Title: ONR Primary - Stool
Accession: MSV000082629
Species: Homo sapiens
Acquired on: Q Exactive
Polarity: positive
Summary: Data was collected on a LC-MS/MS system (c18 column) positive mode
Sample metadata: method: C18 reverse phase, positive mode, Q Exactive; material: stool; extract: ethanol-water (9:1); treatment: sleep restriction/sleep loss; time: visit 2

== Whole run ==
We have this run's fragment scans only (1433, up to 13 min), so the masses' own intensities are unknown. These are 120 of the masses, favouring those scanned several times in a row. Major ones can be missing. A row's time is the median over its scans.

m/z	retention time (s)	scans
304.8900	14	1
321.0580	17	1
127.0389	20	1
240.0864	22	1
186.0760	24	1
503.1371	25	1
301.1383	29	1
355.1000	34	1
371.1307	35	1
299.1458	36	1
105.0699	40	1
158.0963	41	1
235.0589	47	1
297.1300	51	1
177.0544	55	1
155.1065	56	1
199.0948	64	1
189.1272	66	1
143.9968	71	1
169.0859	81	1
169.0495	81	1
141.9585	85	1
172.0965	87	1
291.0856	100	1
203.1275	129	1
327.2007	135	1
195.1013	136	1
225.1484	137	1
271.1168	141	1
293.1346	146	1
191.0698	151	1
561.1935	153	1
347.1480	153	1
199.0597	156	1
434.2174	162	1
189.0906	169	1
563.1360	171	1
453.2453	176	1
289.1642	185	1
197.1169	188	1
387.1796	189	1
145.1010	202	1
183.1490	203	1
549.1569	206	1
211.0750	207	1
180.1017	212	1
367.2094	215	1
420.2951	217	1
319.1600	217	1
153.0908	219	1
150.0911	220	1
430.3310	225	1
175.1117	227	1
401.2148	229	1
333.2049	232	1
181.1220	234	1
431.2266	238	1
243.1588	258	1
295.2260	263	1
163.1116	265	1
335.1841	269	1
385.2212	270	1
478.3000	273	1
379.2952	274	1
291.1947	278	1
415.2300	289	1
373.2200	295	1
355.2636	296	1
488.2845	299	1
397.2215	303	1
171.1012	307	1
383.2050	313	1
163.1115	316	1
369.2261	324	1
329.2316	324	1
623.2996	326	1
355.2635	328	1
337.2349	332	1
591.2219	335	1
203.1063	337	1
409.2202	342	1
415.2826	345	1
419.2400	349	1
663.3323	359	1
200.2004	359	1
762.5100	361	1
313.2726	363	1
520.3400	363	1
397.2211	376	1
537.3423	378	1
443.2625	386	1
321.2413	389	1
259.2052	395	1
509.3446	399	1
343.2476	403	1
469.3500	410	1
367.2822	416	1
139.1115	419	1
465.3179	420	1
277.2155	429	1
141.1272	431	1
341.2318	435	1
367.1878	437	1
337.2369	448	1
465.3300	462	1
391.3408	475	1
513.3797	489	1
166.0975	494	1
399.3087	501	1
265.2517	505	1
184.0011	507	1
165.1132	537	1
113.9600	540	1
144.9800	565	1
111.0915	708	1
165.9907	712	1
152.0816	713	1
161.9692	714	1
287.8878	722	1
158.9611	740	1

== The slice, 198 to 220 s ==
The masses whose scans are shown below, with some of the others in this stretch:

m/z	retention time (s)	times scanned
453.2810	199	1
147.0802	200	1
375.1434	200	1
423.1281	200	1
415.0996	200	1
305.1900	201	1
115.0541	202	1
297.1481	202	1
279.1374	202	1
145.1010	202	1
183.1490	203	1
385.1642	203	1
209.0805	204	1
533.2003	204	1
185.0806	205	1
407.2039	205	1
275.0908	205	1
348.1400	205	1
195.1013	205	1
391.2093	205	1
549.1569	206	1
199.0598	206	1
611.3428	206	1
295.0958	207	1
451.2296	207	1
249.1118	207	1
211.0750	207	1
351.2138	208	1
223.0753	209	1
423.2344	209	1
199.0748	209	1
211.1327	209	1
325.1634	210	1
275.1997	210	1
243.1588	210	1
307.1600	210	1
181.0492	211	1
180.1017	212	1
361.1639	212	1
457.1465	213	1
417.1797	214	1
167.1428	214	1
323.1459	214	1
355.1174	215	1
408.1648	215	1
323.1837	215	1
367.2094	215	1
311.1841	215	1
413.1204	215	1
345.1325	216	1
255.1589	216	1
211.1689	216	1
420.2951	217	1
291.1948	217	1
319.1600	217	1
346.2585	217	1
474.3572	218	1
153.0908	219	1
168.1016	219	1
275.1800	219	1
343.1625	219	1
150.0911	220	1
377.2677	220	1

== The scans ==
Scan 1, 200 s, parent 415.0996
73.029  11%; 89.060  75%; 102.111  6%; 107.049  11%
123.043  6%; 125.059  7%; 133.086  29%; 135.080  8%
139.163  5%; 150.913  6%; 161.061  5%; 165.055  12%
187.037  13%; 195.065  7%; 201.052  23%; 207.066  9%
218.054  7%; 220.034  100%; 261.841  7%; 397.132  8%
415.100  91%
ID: Tentative composition C19H20NaO9+.
Peak assignments: m/z 415.100 C19H20NaO9+ precursor; m/z 220.034 C9H9NaO5+•; m/z 201.052 C10H10NaO3+; m/z 195.065 C10H11O4+; m/z 187.037 C9H8NaO3+; m/z 165.055 C9H9O3+; m/z 135.080 C9H11O+; m/z 133.086 C6H13O3+; m/z 125.059 C7H9O2+; m/z 123.043 C5H8NaO2+; m/z 107.049 C7H7O+; m/z 89.060 C4H9O2+; m/z 73.029 C3H5O2+

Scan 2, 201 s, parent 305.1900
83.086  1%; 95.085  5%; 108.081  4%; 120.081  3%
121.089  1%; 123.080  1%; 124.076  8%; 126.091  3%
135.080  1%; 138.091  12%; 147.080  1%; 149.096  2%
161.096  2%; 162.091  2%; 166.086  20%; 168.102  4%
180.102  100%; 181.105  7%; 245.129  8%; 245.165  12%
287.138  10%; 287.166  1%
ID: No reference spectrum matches. Formula: undetermined. Small ions: 95.085 C7H11+.

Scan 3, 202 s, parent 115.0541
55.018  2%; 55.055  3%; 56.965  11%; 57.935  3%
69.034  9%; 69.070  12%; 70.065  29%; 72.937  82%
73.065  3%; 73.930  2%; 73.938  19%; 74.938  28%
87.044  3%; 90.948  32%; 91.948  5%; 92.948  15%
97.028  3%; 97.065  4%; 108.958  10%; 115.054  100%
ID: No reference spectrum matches. Formula: undetermined.

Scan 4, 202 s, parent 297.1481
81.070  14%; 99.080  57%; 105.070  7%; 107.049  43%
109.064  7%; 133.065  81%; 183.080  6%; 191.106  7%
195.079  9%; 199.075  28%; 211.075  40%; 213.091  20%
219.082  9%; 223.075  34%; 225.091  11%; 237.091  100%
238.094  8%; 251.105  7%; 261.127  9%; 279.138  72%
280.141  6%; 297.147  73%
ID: Reads as calcium adduct ion (CaC16H26ONa+).

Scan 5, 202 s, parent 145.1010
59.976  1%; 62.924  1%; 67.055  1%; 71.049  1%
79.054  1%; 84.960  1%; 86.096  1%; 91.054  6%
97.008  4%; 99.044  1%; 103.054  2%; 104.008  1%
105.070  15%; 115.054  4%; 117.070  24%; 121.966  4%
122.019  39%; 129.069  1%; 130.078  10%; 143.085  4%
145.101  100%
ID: The ion is C11H13+.
Peak assignments: m/z 145.101 C11H13+ precursor; m/z 130.078 C10H10+•; m/z 117.070 C9H9+; m/z 115.054 C9H7+; m/z 105.070 C8H9+; m/z 103.054 C8H7+; m/z 91.054 C7H7+
Ranked candidates for C11H14O [M+H-H2O]+: 4-methyl-1,2,3,4-tetrahydronaphthalen-1-ol, CC1CCC(O)c2ccccc21, p=0.04; 1-methyl-3,4-dihydro-2H-naphthalen-1-ol, CC1(O)CCCc2ccccc21, p=0.04; 2,2-dimethyl-1,3-dihydroinden-1-ol, CC1(C)Cc2ccccc2C1O, p=0.03; none of these, p=0.89

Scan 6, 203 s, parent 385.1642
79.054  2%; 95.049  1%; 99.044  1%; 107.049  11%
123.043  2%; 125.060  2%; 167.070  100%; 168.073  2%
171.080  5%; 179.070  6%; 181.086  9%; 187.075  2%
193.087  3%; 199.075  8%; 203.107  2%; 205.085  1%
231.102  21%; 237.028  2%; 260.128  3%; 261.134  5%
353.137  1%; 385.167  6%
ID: Ion C22H25O6+, likely [M+H]+ of C22H24O6; structure open.
Peak assignments: m/z 385.167 C22H25O6+ precursor; m/z 231.102 C14H15O3+; m/z 199.075 C13H11O2+; m/z 181.086 C10H13O3+; m/z 179.070 C10H11O3+; m/z 171.080 C12H11O+; m/z 167.070 C9H11O3+; m/z 107.049 C7H7O+

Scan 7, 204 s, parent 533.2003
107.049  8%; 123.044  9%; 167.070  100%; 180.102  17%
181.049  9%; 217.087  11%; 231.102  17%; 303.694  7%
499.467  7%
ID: Tentative composition C27H33O11+.
Peak assignments: m/z 231.102 C14H15O3+; m/z 217.087 C13H13O3+; m/z 181.049 C9H9O4+; m/z 167.070 C9H11O3+; m/z 123.044 C7H7O2+; m/z 107.049 C7H7O+

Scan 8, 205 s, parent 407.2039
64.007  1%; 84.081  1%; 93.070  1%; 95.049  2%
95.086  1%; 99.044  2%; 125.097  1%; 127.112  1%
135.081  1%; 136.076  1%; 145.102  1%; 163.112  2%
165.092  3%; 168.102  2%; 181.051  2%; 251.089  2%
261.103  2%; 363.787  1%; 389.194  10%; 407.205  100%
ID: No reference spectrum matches. Formula: undetermined. Precursor loses H2O to 389.194. Small ions: 165.092 C10H13O2+, 163.112 C11H15O+, 145.102 C11H13+, 135.081 C9H11O+, 127.112 C8H15O+, 99.044 C5H7O2+, 95.086 C7H11+, 95.049 C6H7O+, 93.070 C7H9+.

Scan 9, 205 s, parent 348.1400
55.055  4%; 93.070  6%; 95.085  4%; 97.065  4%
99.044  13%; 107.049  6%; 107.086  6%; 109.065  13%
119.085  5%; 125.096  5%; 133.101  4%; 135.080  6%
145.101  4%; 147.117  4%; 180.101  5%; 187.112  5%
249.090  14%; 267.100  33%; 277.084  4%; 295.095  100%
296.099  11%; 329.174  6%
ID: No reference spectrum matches. Formula: undetermined. Small ions: 135.080 C9H11O+, 125.096 C8H13O+, 119.085 C9H11+, 109.065 C7H9O+, 107.086 C8H11+, 107.049 C7H7O+, 99.044 C5H7O2+, 93.070 C7H9+.

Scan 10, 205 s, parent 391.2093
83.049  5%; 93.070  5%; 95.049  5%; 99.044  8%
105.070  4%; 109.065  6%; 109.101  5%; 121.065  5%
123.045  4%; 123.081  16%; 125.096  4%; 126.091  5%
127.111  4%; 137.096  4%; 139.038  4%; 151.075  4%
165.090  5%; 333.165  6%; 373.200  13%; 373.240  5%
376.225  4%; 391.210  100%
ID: Tentative composition C20H32NaO6+. A better scan would help confirm this.
Peak assignments: m/z 391.210 C20H32NaO6+ precursor; m/z 373.200 C20H30NaO5+; m/z 165.090 C10H13O2+; m/z 151.075 C9H11O2+; m/z 139.038 C7H7O3+; m/z 137.096 C9H13O+; m/z 127.111 C8H15O+; m/z 125.096 C8H13O+; m/z 123.081 C8H11O+; m/z 123.045 C7H7O2+; m/z 121.065 C8H9O+; m/z 109.101 C8H13+; m/z 109.065 C7H9O+; m/z 105.070 C8H9+; m/z 99.044 C5H7O2+; m/z 95.049 C6H7O+; m/z 93.070 C7H9+; m/z 83.049 C5H7O+

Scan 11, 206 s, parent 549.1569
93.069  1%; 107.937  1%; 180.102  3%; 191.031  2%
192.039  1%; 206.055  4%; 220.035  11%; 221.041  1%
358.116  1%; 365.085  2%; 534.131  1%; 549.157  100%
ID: Tentative composition C24H30NaO13+.
Peak assignments: m/z 549.157 C24H30NaO13+ precursor; m/z 365.085 C15H18NaO9+; m/z 221.041 C9H10NaO5+; m/z 220.035 C9H9NaO5+•; m/z 206.055 C9H11NaO4+•; m/z 192.039 C8H9NaO4+•; m/z 191.031 C8H8NaO4+; m/z 93.069 C7H9+
Ranked candidates for C24H30O13 [M+Na]+: COc1cc(C(=O)OCC2OC(Oc3cc(OC)c(OC)c(OC)c3)C(O)C(O)C2O)cc(OC)c1O, p=0.06; COc1cc(C(=O)OCC2CC(O)C(O)C(Oc3cc(OC)c(OC)c(OC)c3)O2)c(O)c(OC)c1O (in silico), p=0.05; none of these, p=0.89

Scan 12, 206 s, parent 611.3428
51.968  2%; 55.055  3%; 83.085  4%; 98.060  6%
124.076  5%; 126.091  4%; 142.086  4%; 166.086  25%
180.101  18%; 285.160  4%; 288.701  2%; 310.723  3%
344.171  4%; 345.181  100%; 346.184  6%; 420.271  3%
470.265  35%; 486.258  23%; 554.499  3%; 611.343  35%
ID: Ion C33H47N4O7+, likely [M+H]+ of C33H46N4O7; structure open. Class: Tetrapyrroles and derivatives.
Peak assignments: m/z 611.343 C33H47N4O7+ precursor; m/z 486.258 C26H36N3O6+; m/z 470.265 C26H36N3O5+; m/z 345.181 C19H25N2O4+; m/z 180.101 C10H14NO2+; m/z 166.086 C9H12NO2+; m/z 126.091 C7H12NO+; m/z 124.076 C7H10NO+; m/z 98.060 C5H8NO+; m/z 83.085 C6H11+
Ranked candidates for C33H46N4O7 [M+H]+: CCC1C(C=C2NC(Cc3[nH]c(CC4NC(=O)C(C(C)O)=C4C)c(C)c3CCC(=O)O)=C(CCC(=O)O)C2C)NC(=O)C1C, p=0.09; CCC1C(CC2=NC(Cc3[nH]c(CC4NC(=O)C(CCO)=C4C)c(C)c3CCC(=O)O)C(CCC(=O)O)=C2C)NC(=O)C1C (in silico), p=0.07; CCC1=C(C)C(Cc2[nH]c(Cc3[nH]c(CC4NC(=O)C(C)C4CCO)c(C)c3CCC(=O)O)c(CCC(=O)O)c2C)NC1=O (in silico), p=0.04; none of these, p=0.80

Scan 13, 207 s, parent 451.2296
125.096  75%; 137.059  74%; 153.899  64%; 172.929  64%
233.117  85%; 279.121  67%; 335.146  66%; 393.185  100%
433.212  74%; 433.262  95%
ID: Tentative composition C22H36NaO8+.

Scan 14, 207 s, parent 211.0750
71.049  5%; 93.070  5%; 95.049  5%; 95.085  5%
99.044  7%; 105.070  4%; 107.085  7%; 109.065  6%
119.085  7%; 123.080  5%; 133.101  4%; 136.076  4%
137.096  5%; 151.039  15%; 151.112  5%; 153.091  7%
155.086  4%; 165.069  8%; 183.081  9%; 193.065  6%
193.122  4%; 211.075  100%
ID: Tentative composition C14H11O2+.

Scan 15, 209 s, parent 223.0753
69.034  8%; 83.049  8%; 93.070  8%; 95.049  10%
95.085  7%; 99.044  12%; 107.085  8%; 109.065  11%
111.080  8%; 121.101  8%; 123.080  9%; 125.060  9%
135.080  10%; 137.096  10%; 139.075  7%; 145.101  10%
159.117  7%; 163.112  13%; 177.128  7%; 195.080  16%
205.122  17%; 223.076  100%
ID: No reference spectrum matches. Formula: undetermined. Precursor loses CO to 195.080. Small ions: 145.101 C11H13+, 99.044 C5H7O2+, 83.049 C5H7O+, 69.034 C4H5O+.

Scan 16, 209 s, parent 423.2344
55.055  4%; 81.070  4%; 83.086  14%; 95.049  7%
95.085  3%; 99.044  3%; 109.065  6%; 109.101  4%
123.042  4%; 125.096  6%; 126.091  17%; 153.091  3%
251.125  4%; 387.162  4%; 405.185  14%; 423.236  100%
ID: Tentative composition C21H36NaO7+. This spectrum alone may not be enough to confirm it.
Peak assignments: m/z 423.236 C21H36NaO7+ precursor; m/z 251.125 C12H20NaO4+; m/z 153.091 C9H13O2+; m/z 125.096 C8H13O+; m/z 123.042 C5H8NaO2+; m/z 109.101 C8H13+; m/z 109.065 C7H9O+; m/z 99.044 C5H7O2+; m/z 95.085 C7H11+; m/z 95.049 C6H7O+; m/z 83.086 C6H11+; m/z 81.070 C6H9+; m/z 55.055 C4H7+

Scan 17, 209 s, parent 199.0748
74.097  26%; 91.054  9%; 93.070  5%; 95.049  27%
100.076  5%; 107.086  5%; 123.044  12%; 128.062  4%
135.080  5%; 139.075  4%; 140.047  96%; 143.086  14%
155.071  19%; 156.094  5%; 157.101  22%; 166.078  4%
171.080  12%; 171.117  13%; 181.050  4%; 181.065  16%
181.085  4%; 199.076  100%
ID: Tentative composition C13H11O2+. This spectrum alone may not be enough to confirm it.

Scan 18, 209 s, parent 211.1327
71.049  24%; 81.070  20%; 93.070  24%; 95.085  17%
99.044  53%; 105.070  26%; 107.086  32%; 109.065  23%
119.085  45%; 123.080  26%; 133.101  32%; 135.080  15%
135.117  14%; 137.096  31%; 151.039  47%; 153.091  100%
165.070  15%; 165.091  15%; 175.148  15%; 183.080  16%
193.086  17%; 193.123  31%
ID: Ion C12H19O3+, likely [M+H]+ of C12H18O3; structure open.
Peak assignments: m/z 193.123 C12H17O2+; m/z 165.091 C10H13O2+; m/z 153.091 C9H13O2+; m/z 137.096 C9H13O+; m/z 135.117 C10H15+; m/z 135.080 C9H11O+; m/z 133.101 C10H13+; m/z 123.080 C8H11O+; m/z 119.085 C9H11+; m/z 109.065 C7H9O+; m/z 107.086 C8H11+; m/z 105.070 C8H9+; m/z 99.044 C5H7O2+; m/z 95.085 C7H11+; m/z 93.070 C7H9+; m/z 81.070 C6H9+; m/z 71.049 C4H7O+

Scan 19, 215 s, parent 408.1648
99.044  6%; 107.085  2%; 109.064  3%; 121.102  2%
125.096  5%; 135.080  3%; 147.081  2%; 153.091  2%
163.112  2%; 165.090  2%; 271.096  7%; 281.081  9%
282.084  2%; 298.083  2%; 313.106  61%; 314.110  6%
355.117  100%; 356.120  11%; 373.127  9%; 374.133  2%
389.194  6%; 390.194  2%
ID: Tentatively COc1cc(CCC(=O)O)cc(-c2cc(CCC(=O)O)cc(OC)c2O)c1O (C20H22O8, [M+NH4]+). Class: Phenylpropanoic acids.
Peak assignments: m/z 373.127 C20H21O7+; m/z 355.117 C20H19O6+; m/z 313.106 C18H17O5+; m/z 281.081 C17H13O4+; m/z 271.096 C16H15O4+; m/z 125.096 C8H13O+; m/z 99.044 C5H7O2+
Ranked candidates for C20H22O8 [M+NH4]+: COc1cc(CCC(=O)O)cc(-c2cc(CCC(=O)O)cc(OC)c2O)c1O, p=0.62; none of these, p=0.38

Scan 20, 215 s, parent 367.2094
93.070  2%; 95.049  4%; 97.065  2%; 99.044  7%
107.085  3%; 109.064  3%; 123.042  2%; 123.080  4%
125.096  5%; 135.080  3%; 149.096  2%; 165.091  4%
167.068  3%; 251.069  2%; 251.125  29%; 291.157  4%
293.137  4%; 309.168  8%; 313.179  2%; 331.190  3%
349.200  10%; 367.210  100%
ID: Reads as magnesium adduct ion (MgC16H36O5Cl+).

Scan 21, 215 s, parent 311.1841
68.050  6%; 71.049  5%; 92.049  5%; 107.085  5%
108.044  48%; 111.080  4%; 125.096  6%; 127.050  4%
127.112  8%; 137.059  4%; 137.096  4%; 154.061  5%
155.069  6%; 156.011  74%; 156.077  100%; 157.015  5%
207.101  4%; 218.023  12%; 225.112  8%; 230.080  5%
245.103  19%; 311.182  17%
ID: Tentative composition C17H27O5+. A better scan would help confirm this.

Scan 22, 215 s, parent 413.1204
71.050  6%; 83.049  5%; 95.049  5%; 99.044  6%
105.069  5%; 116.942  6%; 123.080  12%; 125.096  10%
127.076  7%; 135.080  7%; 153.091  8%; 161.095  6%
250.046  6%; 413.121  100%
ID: Elutes with scan 19, and the two masses fit one molecule, C20H22O8, as [M+NH4]+ there and [M+Na]+ here. So this ion is probably C20H22NaO8+.
Peak assignments: m/z 413.121 C20H22NaO8+ precursor; m/z 250.046 C12H10O6+•; m/z 161.095 C11H13O+; m/z 153.091 C9H13O2+; m/z 135.080 C9H11O+; m/z 127.076 C7H11O2+; m/z 125.096 C8H13O+; m/z 123.080 C8H11O+; m/z 105.069 C8H9+; m/z 99.044 C5H7O2+; m/z 95.049 C6H7O+; m/z 83.049 C5H7O+; m/z 71.050 C4H7O+

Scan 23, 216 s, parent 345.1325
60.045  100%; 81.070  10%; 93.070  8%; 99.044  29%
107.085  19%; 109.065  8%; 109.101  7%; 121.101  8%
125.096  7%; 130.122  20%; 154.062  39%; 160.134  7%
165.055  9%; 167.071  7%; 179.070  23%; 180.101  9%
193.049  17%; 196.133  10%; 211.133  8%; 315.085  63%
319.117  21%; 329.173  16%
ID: The ion is C19H21O6+. A better scan would help confirm this.
Peak assignments: m/z 319.117 C17H19O6+; m/z 315.085 C17H15O6+; m/z 193.049 C10H9O4+; m/z 179.070 C10H11O3+; m/z 167.071 C9H11O3+; m/z 165.055 C9H9O3+; m/z 154.062 C8H10O3+•; m/z 125.096 C8H13O+; m/z 121.101 C9H13+; m/z 109.101 C8H13+; m/z 109.065 C7H9O+; m/z 107.085 C8H11+; m/z 99.044 C5H7O2+; m/z 93.070 C7H9+; m/z 81.070 C6H9+

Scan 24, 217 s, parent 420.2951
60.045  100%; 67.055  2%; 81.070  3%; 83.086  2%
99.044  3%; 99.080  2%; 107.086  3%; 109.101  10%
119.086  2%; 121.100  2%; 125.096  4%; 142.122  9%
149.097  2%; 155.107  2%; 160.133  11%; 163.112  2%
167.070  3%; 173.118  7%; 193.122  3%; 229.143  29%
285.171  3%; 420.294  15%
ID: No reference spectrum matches. Tentative formulas, best first: C21H42NO7+, score 0.83. If C21H42NO7+: fragment formulas: 229.143 C12H21O4+, 173.118 C9H17O3+, 160.133 C8H18NO2+, 125.096 C8H13O+, 109.101 C8H13+.

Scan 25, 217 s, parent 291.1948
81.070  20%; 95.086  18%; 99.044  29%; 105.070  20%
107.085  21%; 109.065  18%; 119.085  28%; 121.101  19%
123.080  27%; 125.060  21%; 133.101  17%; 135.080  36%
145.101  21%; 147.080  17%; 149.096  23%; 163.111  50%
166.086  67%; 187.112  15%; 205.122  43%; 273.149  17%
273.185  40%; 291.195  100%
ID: The ion is C18H27O3+.
Peak assignments: m/z 291.195 C18H27O3+ precursor; m/z 273.185 C18H25O2+; m/z 205.122 C13H17O2+; m/z 187.112 C13H15O+; m/z 163.111 C11H15O+; m/z 149.096 C10H13O+; m/z 147.080 C10H11O+; m/z 145.101 C11H13+; m/z 135.080 C9H11O+; m/z 133.101 C10H13+; m/z 125.060 C7H9O2+; m/z 123.080 C8H11O+; m/z 121.101 C9H13+; m/z 119.085 C9H11+; m/z 109.065 C7H9O+; m/z 107.085 C8H11+; m/z 105.070 C8H9+; m/z 99.044 C5H7O2+; m/z 95.086 C7H11+; m/z 81.070 C6H9+

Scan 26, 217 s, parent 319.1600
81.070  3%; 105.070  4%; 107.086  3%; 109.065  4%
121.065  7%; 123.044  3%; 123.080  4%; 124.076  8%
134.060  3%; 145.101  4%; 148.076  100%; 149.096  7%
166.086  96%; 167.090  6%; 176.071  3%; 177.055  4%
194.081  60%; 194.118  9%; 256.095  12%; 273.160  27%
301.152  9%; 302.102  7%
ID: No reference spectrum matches. Tentative formulas, best first: C12H23N4O6+, score 0.45. Small ions: 124.076 C7H10NO+.

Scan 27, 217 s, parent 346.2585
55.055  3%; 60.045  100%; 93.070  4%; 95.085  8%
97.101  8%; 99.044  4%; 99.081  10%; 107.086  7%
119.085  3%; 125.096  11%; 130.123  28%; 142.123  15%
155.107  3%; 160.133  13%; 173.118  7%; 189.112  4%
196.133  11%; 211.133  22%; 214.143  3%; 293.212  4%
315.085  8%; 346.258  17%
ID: Ion C18H36NO5+, likely [M+H]+ of C18H35NO5; structure open. A better scan would help confirm this.
Peak assignments: m/z 346.258 C18H36NO5+ precursor; m/z 189.112 C9H17O4+; m/z 173.118 C9H17O3+; m/z 160.133 C8H18NO2+; m/z 142.123 C8H16NO+; m/z 130.123 C7H16NO+; m/z 125.096 C8H13O+; m/z 107.086 C8H11+; m/z 99.081 C6H11O+; m/z 99.044 C5H7O2+; m/z 97.101 C7H13+; m/z 95.085 C7H11+; m/z 60.045 C2H6NO+

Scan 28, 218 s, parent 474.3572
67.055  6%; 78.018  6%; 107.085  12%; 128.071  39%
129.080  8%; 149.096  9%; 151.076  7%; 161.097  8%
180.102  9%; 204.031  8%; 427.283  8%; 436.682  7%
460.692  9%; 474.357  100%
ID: The ion is C29H48NO4+.
Peak assignments: m/z 474.357 C29H48NO4+ precursor; m/z 180.102 C10H14NO2+; m/z 151.076 C9H11O2+; m/z 149.096 C10H13O+; m/z 128.071 C6H10NO2+; m/z 107.085 C8H11+; m/z 78.018 CH4NO3+; m/z 67.055 C5H7+

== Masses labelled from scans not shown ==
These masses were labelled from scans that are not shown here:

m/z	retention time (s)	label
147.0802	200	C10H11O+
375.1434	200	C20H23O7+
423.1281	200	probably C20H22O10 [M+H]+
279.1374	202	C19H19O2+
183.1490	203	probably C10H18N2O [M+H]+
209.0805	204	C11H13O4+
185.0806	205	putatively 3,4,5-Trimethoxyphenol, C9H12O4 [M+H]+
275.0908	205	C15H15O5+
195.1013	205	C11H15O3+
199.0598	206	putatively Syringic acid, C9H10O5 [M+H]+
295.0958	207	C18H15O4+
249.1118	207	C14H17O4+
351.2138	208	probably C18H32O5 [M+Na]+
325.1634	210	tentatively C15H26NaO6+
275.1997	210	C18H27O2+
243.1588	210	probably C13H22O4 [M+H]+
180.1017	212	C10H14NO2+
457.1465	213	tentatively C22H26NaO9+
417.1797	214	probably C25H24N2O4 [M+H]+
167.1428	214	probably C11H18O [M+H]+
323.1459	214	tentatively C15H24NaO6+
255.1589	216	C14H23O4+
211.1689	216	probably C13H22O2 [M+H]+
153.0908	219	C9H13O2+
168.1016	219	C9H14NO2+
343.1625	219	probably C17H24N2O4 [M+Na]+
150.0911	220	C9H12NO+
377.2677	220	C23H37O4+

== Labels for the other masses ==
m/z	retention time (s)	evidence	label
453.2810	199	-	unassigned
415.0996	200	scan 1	tentatively C19H20NaO9+
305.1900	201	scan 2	unassigned
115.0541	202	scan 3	unassigned
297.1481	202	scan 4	probably a calcium adduct ion
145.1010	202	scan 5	C11H13+
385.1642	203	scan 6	probably C22H24O6 [M+H]+
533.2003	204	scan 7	tentatively C27H33O11+
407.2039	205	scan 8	unassigned
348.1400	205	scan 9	unassigned
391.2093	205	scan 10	tentatively C20H32NaO6+
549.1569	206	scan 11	tentatively C24H30NaO13+
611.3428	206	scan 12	probably C33H46N4O7 [M+H]+
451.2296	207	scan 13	tentatively C22H36NaO8+
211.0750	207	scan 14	tentatively C14H11O2+
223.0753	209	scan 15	unassigned
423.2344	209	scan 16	tentatively C21H36NaO7+
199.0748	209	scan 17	tentatively C13H11O2+
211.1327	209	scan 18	probably C12H18O3 [M+H]+
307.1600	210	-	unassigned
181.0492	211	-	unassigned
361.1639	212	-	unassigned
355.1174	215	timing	probably [M+H-2H2O]+ of the molecule that gives 408.1648 (C20H22O8)
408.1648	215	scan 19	tentatively COc1cc(CCC(=O)O)cc(-c2cc(CCC(=O)O)cc(OC)c2O)c1O, C20H22O8 [M+NH4]+
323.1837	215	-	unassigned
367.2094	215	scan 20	probably a magnesium adduct ion
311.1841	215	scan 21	tentatively C17H27O5+
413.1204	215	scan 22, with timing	probably [M+Na]+ of the molecule that gives 408.1648 (C20H22O8)
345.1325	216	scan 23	probably C19H21O6+
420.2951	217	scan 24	unassigned
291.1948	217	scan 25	C18H27O3+
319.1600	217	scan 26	unassigned
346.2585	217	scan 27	probably C18H35NO5 [M+H]+
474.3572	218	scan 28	C29H48NO4+
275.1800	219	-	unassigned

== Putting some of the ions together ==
- At 215 s, 3 masses probably come from one molecule, tentatively COc1cc(CCC(=O)O)cc(-c2cc(CCC(=O)O)cc(OC)c2O)c1O (C20H22O8): 408.1648 [M+NH4]+, 413.1204 [M+Na]+ and 355.1174 [M+H-2H2O]+.